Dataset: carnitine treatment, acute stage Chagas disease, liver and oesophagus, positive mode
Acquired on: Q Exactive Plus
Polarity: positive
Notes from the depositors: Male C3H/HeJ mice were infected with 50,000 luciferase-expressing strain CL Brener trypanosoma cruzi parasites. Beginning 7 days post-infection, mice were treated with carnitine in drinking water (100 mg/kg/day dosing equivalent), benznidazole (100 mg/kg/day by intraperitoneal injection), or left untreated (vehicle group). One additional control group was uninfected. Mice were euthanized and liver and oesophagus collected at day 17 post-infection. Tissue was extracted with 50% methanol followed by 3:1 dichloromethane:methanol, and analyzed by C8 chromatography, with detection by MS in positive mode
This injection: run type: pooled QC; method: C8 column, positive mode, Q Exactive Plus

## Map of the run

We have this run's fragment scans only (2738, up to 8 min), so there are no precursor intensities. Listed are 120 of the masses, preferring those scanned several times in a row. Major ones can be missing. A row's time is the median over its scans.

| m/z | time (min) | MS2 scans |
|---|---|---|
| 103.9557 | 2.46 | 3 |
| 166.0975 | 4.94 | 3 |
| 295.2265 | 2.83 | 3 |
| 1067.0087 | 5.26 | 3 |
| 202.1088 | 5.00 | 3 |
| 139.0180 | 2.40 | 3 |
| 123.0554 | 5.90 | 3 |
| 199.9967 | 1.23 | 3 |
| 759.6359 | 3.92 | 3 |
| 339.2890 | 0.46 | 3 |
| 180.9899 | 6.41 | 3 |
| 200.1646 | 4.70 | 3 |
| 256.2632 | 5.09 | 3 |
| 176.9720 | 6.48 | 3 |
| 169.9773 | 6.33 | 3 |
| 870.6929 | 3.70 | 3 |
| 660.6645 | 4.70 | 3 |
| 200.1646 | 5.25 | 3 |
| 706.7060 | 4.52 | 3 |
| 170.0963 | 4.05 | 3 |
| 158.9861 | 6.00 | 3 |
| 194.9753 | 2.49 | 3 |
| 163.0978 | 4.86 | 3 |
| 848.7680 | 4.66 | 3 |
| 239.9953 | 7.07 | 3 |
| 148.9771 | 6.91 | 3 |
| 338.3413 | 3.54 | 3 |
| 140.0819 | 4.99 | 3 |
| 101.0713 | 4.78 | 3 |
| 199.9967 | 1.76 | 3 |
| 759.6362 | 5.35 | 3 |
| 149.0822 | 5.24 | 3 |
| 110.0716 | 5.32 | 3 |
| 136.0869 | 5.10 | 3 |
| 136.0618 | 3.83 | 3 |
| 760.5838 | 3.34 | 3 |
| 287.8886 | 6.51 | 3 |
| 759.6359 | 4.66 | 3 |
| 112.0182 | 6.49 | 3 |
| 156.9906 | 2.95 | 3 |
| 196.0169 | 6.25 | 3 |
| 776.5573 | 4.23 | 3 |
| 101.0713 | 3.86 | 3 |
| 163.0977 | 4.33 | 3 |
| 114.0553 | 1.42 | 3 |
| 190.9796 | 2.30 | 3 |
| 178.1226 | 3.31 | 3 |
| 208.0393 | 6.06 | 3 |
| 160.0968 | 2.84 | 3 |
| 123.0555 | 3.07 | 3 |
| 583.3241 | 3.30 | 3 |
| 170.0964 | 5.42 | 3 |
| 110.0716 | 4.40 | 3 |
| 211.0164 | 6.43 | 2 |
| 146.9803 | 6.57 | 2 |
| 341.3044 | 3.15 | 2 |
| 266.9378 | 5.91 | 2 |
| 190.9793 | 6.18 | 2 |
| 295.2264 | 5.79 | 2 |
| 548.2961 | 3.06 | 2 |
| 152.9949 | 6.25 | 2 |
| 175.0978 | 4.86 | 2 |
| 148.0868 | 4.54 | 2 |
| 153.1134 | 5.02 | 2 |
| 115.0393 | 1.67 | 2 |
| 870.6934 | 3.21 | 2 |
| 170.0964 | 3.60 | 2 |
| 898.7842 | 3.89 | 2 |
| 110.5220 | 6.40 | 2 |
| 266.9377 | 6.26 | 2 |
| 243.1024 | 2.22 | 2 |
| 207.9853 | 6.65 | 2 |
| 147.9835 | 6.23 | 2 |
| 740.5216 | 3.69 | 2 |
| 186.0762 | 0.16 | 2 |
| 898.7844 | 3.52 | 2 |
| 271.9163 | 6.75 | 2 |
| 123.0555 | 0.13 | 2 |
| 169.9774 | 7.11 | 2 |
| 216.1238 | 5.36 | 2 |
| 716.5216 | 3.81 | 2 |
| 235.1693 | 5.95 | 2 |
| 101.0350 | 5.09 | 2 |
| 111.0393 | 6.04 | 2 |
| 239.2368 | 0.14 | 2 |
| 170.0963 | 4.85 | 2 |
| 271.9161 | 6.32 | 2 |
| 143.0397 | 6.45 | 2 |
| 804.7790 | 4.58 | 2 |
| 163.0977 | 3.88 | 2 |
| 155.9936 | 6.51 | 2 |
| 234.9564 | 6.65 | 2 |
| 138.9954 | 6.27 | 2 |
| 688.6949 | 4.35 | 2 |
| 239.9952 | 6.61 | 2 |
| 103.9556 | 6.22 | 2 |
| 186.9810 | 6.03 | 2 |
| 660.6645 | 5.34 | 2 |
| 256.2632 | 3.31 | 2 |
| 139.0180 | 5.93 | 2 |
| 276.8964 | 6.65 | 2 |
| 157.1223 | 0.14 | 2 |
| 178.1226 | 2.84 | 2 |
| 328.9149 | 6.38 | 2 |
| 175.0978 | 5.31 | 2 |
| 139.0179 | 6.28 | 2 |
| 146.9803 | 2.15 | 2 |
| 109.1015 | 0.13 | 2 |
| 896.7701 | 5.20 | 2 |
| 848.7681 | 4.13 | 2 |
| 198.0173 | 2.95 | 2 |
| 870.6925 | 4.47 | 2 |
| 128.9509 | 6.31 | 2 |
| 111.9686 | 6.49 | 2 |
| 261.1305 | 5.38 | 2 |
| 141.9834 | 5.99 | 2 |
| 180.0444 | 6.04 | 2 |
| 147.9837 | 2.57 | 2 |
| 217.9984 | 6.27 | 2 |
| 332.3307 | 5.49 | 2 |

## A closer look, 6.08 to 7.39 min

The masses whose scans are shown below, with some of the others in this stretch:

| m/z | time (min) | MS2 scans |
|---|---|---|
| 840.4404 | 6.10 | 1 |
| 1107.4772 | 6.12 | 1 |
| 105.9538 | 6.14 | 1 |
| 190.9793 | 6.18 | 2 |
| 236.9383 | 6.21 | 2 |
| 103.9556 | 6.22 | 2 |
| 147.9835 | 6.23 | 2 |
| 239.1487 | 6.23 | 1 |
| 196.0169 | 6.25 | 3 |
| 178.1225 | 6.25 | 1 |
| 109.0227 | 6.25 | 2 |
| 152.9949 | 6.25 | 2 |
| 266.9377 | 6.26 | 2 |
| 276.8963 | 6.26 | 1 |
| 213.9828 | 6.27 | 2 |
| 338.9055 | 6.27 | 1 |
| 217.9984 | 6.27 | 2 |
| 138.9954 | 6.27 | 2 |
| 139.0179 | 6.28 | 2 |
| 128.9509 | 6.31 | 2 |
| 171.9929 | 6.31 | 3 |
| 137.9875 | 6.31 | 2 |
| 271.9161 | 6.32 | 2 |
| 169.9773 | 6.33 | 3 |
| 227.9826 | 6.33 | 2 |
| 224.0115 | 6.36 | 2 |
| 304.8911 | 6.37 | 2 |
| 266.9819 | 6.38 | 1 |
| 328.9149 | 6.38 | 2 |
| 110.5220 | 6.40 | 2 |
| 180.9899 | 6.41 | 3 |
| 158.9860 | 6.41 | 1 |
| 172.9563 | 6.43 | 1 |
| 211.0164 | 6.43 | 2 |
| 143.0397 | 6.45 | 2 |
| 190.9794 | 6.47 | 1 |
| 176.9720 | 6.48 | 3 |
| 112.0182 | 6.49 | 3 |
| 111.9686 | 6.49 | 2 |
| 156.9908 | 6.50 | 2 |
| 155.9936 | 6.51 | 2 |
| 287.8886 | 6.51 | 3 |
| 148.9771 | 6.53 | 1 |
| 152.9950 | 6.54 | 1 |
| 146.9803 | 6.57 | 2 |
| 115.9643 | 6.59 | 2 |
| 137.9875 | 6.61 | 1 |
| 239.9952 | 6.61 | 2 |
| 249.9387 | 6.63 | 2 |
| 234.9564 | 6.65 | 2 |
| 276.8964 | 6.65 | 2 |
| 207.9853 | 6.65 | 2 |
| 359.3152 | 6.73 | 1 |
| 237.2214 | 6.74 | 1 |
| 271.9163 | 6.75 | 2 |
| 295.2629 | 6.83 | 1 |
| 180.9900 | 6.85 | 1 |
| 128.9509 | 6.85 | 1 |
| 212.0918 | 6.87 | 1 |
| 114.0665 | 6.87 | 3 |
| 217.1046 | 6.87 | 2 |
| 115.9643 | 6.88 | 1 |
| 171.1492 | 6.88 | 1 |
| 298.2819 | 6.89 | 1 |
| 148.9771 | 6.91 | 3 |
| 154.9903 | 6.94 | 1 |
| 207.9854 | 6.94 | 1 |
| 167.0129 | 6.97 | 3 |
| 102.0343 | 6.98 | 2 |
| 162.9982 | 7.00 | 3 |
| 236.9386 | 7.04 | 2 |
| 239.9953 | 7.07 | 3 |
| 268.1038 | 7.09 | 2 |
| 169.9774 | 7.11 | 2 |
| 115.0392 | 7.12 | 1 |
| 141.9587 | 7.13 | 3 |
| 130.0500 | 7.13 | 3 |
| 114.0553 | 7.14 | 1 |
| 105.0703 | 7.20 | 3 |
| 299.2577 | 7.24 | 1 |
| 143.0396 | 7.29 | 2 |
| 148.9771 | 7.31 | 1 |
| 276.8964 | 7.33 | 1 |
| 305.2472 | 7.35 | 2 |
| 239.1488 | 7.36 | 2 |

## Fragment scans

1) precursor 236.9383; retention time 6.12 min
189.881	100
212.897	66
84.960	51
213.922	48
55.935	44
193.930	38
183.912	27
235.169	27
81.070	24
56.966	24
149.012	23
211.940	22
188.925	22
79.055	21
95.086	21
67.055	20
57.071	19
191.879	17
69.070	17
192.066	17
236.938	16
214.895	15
Likely inorganic or metal-containing ion. This scan alone may not settle the call. Estimated probability 0.78.

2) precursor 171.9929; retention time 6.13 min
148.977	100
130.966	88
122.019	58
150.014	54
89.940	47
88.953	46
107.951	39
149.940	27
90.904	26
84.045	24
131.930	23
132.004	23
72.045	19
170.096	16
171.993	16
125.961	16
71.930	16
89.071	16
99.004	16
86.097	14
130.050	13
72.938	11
Likely inorganic or metal-containing ion. Estimated probability 0.80.

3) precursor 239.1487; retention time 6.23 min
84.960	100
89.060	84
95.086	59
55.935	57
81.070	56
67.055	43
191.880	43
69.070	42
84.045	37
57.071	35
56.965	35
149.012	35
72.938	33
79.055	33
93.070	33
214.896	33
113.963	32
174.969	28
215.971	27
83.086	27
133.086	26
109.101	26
Ion formula probably C10H23O6+. Much of the strong signal is not assigned to this ion.

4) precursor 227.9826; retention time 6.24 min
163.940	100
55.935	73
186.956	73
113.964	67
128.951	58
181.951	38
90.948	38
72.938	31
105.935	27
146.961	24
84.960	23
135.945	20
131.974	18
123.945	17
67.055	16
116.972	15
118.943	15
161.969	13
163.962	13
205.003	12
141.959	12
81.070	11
Likely inorganic or metal-containing ion. Estimated probability 0.80.

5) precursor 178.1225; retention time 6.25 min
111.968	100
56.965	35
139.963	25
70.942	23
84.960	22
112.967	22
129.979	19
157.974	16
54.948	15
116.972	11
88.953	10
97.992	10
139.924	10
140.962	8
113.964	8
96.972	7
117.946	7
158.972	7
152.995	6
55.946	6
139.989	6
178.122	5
Ion formula probably C11H16NO+. Much of the strong signal is not assigned to this ion.

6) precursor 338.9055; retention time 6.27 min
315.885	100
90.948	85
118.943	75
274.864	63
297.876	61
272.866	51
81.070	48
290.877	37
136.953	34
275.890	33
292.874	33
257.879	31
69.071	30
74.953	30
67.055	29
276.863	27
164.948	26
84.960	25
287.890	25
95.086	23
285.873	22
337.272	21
Likely inorganic or metal-containing ion. Estimated probability 0.65.

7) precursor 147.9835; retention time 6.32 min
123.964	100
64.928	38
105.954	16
Likely inorganic or metal-containing ion. Estimated probability 0.80.

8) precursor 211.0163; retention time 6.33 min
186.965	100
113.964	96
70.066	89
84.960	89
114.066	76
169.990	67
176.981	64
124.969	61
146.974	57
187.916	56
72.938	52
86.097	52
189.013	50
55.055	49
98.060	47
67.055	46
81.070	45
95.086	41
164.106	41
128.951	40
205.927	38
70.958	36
By mass alone: 67.055 C5H7+.

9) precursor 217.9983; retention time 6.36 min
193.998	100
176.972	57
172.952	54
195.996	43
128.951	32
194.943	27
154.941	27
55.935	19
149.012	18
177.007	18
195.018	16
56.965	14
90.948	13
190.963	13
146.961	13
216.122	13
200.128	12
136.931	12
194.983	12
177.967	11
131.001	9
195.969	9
Reads as iron adduct ion (FeC5H10N2O4+). Estimated probability 0.93.

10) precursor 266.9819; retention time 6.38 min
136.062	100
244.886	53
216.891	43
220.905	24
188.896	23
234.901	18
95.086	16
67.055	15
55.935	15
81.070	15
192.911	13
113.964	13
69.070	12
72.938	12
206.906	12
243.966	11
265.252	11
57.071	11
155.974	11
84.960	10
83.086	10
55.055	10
No annotation.

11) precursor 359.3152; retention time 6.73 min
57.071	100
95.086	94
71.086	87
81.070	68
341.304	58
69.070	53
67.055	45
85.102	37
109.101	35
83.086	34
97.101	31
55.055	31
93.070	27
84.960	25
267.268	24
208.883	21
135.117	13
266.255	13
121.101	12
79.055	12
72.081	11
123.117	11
Lipid MG 18:0 (C21H42O4, [M+H]+); chains and positions are not fixed. Estimated probability 0.90.
Peak formulas, by exact mass:
55.055 C4H7+
57.071 C4H9+
67.055 C5H7+
69.070 C5H9+
71.086 C5H11+
79.055 C6H7+
81.070 C6H9+
83.086 C6H11+
85.102 C6H13+
93.070 C7H9+
95.086 C7H11+
97.101 C7H13+
109.101 C8H13+
121.101 C9H13+
123.117 C9H15+
135.117 C10H15+
267.268 C18H35O+ (C3H8O3 lost)

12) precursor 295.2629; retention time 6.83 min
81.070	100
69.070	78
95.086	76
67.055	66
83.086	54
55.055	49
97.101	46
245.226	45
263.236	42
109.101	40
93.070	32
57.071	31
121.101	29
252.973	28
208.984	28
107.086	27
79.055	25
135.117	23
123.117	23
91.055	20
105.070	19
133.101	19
Tentatively the lipid FA 18:1;O methyl ester (C19H36O3, [M+H-H2O]+). Estimated probability 0.65.
Peak formulas, by exact mass:
55.055 C4H7+
57.071 C4H9+
67.055 C5H7+
69.070 C5H9+
79.055 C6H7+
81.070 C6H9+
83.086 C6H11+
91.055 C7H7+
93.070 C7H9+
95.086 C7H11+
97.101 C7H13+
105.070 C8H9+
107.086 C8H11+
109.101 C8H13+
121.101 C9H13+
123.117 C9H15+
133.101 C10H13+
135.117 C10H15+

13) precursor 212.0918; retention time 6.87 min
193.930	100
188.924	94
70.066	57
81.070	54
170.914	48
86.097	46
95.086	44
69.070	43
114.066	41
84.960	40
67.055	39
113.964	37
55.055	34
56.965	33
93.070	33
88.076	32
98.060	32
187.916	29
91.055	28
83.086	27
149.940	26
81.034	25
Ion formula probably C10H14NO4+. This scan alone may not settle the call. Estimated probability 0.79.
Peak formulas, by exact mass:
55.055 C4H7+
67.055 C5H7+
69.070 C5H9+
70.066 C4H8N+
81.034 C5H5O+
81.070 C6H9+
83.086 C6H11+
88.076 C4H10NO+
91.055 C7H7+
93.070 C7H9+
95.086 C7H11+
98.060 C5H8NO+

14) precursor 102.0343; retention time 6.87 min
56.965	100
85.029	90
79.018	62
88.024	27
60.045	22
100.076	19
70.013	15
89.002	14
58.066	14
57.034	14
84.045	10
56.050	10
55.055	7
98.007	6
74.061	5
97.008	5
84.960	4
No annotation.

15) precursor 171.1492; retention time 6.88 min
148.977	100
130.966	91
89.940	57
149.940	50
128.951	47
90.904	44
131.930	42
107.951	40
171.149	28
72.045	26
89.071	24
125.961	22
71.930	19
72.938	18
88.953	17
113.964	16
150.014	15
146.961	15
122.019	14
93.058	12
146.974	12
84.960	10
Ion formula probably C9H19N2O+. This scan alone may not settle the call. Much of the strong signal is not assigned to this ion.

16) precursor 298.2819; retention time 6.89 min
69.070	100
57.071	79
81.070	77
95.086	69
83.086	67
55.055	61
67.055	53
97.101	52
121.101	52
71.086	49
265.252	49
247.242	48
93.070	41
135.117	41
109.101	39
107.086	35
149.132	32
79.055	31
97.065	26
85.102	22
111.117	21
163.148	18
Ion formula probably C19H37O2+. The selected precursor is its M+1 isotope peak. Estimated probability 0.60.

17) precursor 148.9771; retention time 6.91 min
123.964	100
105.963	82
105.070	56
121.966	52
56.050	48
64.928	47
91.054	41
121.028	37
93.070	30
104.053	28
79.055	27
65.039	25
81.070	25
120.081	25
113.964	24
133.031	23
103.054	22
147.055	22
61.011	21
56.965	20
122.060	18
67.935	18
Likely inorganic or metal-containing ion. This scan alone may not settle the call. Estimated probability 0.78.

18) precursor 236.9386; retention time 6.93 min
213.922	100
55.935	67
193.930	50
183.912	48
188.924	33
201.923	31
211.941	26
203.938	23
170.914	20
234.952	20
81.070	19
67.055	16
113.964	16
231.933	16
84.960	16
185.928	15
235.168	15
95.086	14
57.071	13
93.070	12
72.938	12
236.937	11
Likely inorganic or metal-containing ion. This scan alone may not settle the call. Estimated probability 0.78.

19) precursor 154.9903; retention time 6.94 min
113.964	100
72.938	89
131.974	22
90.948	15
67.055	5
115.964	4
Reads as iron adduct ion (FeC4H7N2O+). Estimated probability 0.94.

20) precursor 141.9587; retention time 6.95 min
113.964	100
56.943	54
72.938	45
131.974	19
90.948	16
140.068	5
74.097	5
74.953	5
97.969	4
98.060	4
Likely inorganic or metal-containing ion. Estimated probability 0.80.

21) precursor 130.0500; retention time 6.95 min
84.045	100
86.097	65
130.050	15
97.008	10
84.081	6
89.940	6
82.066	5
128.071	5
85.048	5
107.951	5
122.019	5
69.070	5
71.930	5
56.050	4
Likely Pyroglutamic acid, O=C1CCC(C(=O)O)N1 or a close isomer (C5H7NO3, [M+H]+). Estimated probability 0.78. Class: Carboxylic acids and derivatives.
Peak formulas, by exact mass:
56.050 C3H6N+ (C2H2O3 lost)
84.045 C4H6NO+ (CH2O2 lost)
130.050 C5H8NO3+ (precursor)
Candidates for C5H7NO3 [M+H]+, with the chance of each:
42% Pyroglutamic acid, O=C1CCC(C(=O)O)N1
3% 4-hydroxy-2,3-dihydro-1H-pyrrole-2-carboxylic acid, O=C(O)C1CC(O)=CN1
55% something else

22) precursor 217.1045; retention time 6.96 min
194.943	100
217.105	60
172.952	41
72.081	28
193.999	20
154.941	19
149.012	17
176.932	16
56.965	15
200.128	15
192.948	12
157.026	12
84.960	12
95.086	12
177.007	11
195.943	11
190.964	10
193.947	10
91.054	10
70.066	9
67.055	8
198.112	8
Likely inorganic or metal-containing ion. This scan alone may not settle the call. Estimated probability 0.78.

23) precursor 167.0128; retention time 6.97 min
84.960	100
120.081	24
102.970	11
Reads as calcium adduct ion (CaC5H7N2O2+). Estimated probability 0.86.

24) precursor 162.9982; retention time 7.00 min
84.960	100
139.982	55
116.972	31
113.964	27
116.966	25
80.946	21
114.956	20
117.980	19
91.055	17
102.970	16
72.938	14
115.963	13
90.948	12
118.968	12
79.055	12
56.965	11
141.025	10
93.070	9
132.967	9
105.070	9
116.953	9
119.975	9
Likely inorganic or metal-containing ion. Estimated probability 0.65.

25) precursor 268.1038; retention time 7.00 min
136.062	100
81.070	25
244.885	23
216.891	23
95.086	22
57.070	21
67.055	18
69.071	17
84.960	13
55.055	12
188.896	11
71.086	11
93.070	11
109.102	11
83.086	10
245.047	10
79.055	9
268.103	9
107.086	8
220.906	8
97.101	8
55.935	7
Ion formula probably C10H14N5O4+. Estimated probability 0.53.
Peak formulas, by exact mass:
55.055 C4H7+
57.070 C4H9+
67.055 C5H7+
69.071 C5H9+
71.086 C5H11+
79.055 C6H7+
81.070 C6H9+
83.086 C6H11+
93.070 C7H9+
95.086 C7H11+
97.101 C7H13+
136.062 C5H6N5+
268.103 C10H14N5O4+ (precursor)

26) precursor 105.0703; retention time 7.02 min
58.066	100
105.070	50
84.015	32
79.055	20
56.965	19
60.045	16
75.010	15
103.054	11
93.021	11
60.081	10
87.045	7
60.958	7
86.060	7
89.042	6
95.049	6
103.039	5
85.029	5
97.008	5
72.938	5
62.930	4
By mass alone: 103.054 C8H7+, 79.055 C6H7+.

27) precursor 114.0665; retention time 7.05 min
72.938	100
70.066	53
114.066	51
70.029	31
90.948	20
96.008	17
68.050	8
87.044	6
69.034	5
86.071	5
Ion formula probably C4H8N3O+.

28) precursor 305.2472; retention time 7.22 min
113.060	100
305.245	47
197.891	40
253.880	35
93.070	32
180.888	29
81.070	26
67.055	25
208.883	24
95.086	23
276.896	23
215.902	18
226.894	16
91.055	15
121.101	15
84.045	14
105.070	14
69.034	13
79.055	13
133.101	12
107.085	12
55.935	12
Ion formula C20H33O2+; adduct and structure open. Estimated probability 0.98.
Peak formulas, by exact mass:
67.055 C5H7+
69.034 C4H5O+
79.055 C6H7+
81.070 C6H9+
91.055 C7H7+
93.070 C7H9+
95.086 C7H11+
105.070 C8H9+
107.085 C8H11+
113.060 C6H9O2+
121.101 C9H13+
133.101 C10H13+
305.245 C20H33O2+ (precursor)

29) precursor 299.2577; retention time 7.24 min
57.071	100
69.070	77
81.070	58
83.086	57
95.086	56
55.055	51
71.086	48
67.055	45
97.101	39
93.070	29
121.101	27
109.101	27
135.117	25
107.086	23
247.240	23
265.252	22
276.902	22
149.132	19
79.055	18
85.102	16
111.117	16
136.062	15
Ion formula C18H35O3+; adduct and structure open. Estimated probability 0.99.
Peak formulas, by exact mass:
55.055 C4H7+
57.071 C4H9+
67.055 C5H7+
69.070 C5H9+
71.086 C5H11+
79.055 C6H7+
81.070 C6H9+
83.086 C6H11+
85.102 C6H13+
93.070 C7H9+
95.086 C7H11+
97.101 C7H13+
107.086 C8H11+
109.101 C8H13+
111.117 C8H15+
121.101 C9H13+
135.117 C10H15+
149.132 C11H17+

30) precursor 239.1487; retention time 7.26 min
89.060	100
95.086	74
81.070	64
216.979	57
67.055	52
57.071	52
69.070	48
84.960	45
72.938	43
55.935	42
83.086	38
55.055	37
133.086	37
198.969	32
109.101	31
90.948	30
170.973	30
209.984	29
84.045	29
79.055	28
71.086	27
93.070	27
Ion formula C10H23O6+; adduct and structure open. Estimated probability 0.91.
Peak formulas, by exact mass:
55.055 C4H7+
57.071 C4H9+
67.055 C5H7+
69.070 C5H9+
71.086 C5H11+
79.055 C6H7+
81.070 C6H9+
83.086 C6H11+
89.060 C4H9O2+
93.070 C7H9+
95.086 C7H11+
109.101 C8H13+
133.086 C6H13O3+

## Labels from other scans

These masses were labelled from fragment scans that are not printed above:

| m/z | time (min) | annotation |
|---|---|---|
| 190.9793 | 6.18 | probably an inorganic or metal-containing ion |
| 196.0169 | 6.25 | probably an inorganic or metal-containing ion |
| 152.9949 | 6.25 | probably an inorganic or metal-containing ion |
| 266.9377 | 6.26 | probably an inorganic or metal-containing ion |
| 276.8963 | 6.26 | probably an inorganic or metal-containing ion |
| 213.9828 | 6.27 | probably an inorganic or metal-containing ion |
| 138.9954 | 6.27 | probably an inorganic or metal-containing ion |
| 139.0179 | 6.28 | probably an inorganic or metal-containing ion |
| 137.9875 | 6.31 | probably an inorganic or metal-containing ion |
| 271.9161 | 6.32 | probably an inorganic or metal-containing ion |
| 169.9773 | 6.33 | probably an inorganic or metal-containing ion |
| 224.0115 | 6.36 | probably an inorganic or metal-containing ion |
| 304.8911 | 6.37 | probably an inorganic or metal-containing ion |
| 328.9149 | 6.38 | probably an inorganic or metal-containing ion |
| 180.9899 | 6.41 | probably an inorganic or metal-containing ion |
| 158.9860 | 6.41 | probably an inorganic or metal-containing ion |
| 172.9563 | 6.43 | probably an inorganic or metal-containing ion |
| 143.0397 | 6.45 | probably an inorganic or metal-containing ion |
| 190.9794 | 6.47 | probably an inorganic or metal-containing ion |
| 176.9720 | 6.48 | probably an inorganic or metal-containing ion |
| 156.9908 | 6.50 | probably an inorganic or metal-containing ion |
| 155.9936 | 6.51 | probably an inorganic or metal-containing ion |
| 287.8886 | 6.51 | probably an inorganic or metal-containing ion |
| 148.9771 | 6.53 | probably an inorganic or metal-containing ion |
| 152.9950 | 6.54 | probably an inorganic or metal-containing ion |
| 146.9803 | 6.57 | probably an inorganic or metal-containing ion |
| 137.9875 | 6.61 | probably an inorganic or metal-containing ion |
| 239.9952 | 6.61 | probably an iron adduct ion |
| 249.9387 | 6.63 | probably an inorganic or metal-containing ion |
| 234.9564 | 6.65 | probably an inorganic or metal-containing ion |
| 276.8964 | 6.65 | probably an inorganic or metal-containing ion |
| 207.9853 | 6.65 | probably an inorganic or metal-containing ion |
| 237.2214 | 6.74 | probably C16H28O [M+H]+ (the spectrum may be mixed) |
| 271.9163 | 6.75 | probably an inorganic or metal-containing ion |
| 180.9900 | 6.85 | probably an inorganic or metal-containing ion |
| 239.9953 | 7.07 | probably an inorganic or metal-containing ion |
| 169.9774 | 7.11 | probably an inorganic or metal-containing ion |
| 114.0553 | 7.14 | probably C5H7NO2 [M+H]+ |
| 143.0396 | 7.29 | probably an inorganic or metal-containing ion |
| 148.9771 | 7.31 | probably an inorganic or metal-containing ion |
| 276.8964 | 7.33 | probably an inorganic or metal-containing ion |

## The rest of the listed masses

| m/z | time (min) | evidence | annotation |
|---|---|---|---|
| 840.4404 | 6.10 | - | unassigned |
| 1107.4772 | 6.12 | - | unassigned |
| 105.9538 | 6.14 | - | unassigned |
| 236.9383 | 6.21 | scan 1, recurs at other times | probably an inorganic or metal-containing ion (perhaps background, or a peak's tail) |
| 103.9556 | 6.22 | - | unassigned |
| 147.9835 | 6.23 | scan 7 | probably an inorganic or metal-containing ion |
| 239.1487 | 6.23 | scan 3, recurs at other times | tentatively C10H23O6+ (the spectrum may be mixed) (perhaps background, or a peak's tail) |
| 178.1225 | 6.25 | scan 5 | tentatively C11H16NO+ (the spectrum may be mixed) |
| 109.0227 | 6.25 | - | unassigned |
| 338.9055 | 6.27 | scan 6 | probably an inorganic or metal-containing ion |
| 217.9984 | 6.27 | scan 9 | probably an iron adduct ion |
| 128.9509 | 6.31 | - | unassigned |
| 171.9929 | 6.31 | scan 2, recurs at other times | probably an inorganic or metal-containing ion (perhaps background, or a peak's tail) |
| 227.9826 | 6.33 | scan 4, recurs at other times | probably an inorganic or metal-containing ion (perhaps background, or a peak's tail) |
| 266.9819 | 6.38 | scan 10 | unassigned |
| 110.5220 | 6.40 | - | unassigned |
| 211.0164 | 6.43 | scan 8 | unassigned |
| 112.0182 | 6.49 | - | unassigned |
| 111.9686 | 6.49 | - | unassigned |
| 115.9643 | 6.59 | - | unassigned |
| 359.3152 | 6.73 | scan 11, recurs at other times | MG 18:0, C21H42O4 [M+H]+ (perhaps background, or a peak's tail) |
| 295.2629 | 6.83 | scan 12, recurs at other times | tentatively FA 18:1;O methyl ester, C19H36O3 [M+H-H2O]+ (perhaps background, or a peak's tail) |
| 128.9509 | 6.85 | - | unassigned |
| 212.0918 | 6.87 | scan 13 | tentatively C10H14NO4+ |
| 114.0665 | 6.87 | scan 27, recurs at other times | tentatively C4H8N3O+ (perhaps background, or a peak's tail) |
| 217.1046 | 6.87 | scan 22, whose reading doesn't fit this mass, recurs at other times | unassigned (perhaps background, or a peak's tail) |
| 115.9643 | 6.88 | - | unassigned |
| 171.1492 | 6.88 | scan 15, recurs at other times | tentatively C9H19N2O+ (the spectrum may be mixed) (perhaps background, or a peak's tail) |
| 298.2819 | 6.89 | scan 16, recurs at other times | perhaps an isotope peak of C19H37O2+ (perhaps background, or a peak's tail) |
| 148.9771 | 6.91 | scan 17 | probably an inorganic or metal-containing ion |
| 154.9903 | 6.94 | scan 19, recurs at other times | probably an iron adduct ion (perhaps background, or a peak's tail) |
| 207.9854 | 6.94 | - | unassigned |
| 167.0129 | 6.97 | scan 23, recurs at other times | probably a calcium adduct ion (perhaps background, or a peak's tail) |
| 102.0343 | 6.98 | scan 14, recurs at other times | unassigned (perhaps background, or a peak's tail) |
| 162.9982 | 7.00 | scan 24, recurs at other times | probably an inorganic or metal-containing ion (perhaps background, or a peak's tail) |
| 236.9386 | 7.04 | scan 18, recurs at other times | probably an inorganic or metal-containing ion (perhaps background, or a peak's tail) |
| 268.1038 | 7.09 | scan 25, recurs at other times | tentatively C10H14N5O4+ (perhaps background, or a peak's tail) |
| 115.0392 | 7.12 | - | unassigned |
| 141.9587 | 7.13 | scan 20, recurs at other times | probably an inorganic or metal-containing ion (perhaps background, or a peak's tail) |
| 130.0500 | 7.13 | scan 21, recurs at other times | likely Pyroglutamic acid or an isomer, C5H7NO3 [M+H]+ (perhaps background, or a peak's tail) |
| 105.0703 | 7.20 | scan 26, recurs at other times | unassigned (perhaps background, or a peak's tail) |
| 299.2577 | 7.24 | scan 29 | C18H35O3+ |
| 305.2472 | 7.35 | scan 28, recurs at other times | C20H33O2+ (perhaps background, or a peak's tail) |
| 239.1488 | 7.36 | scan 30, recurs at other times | C10H23O6+ (perhaps background, or a peak's tail) |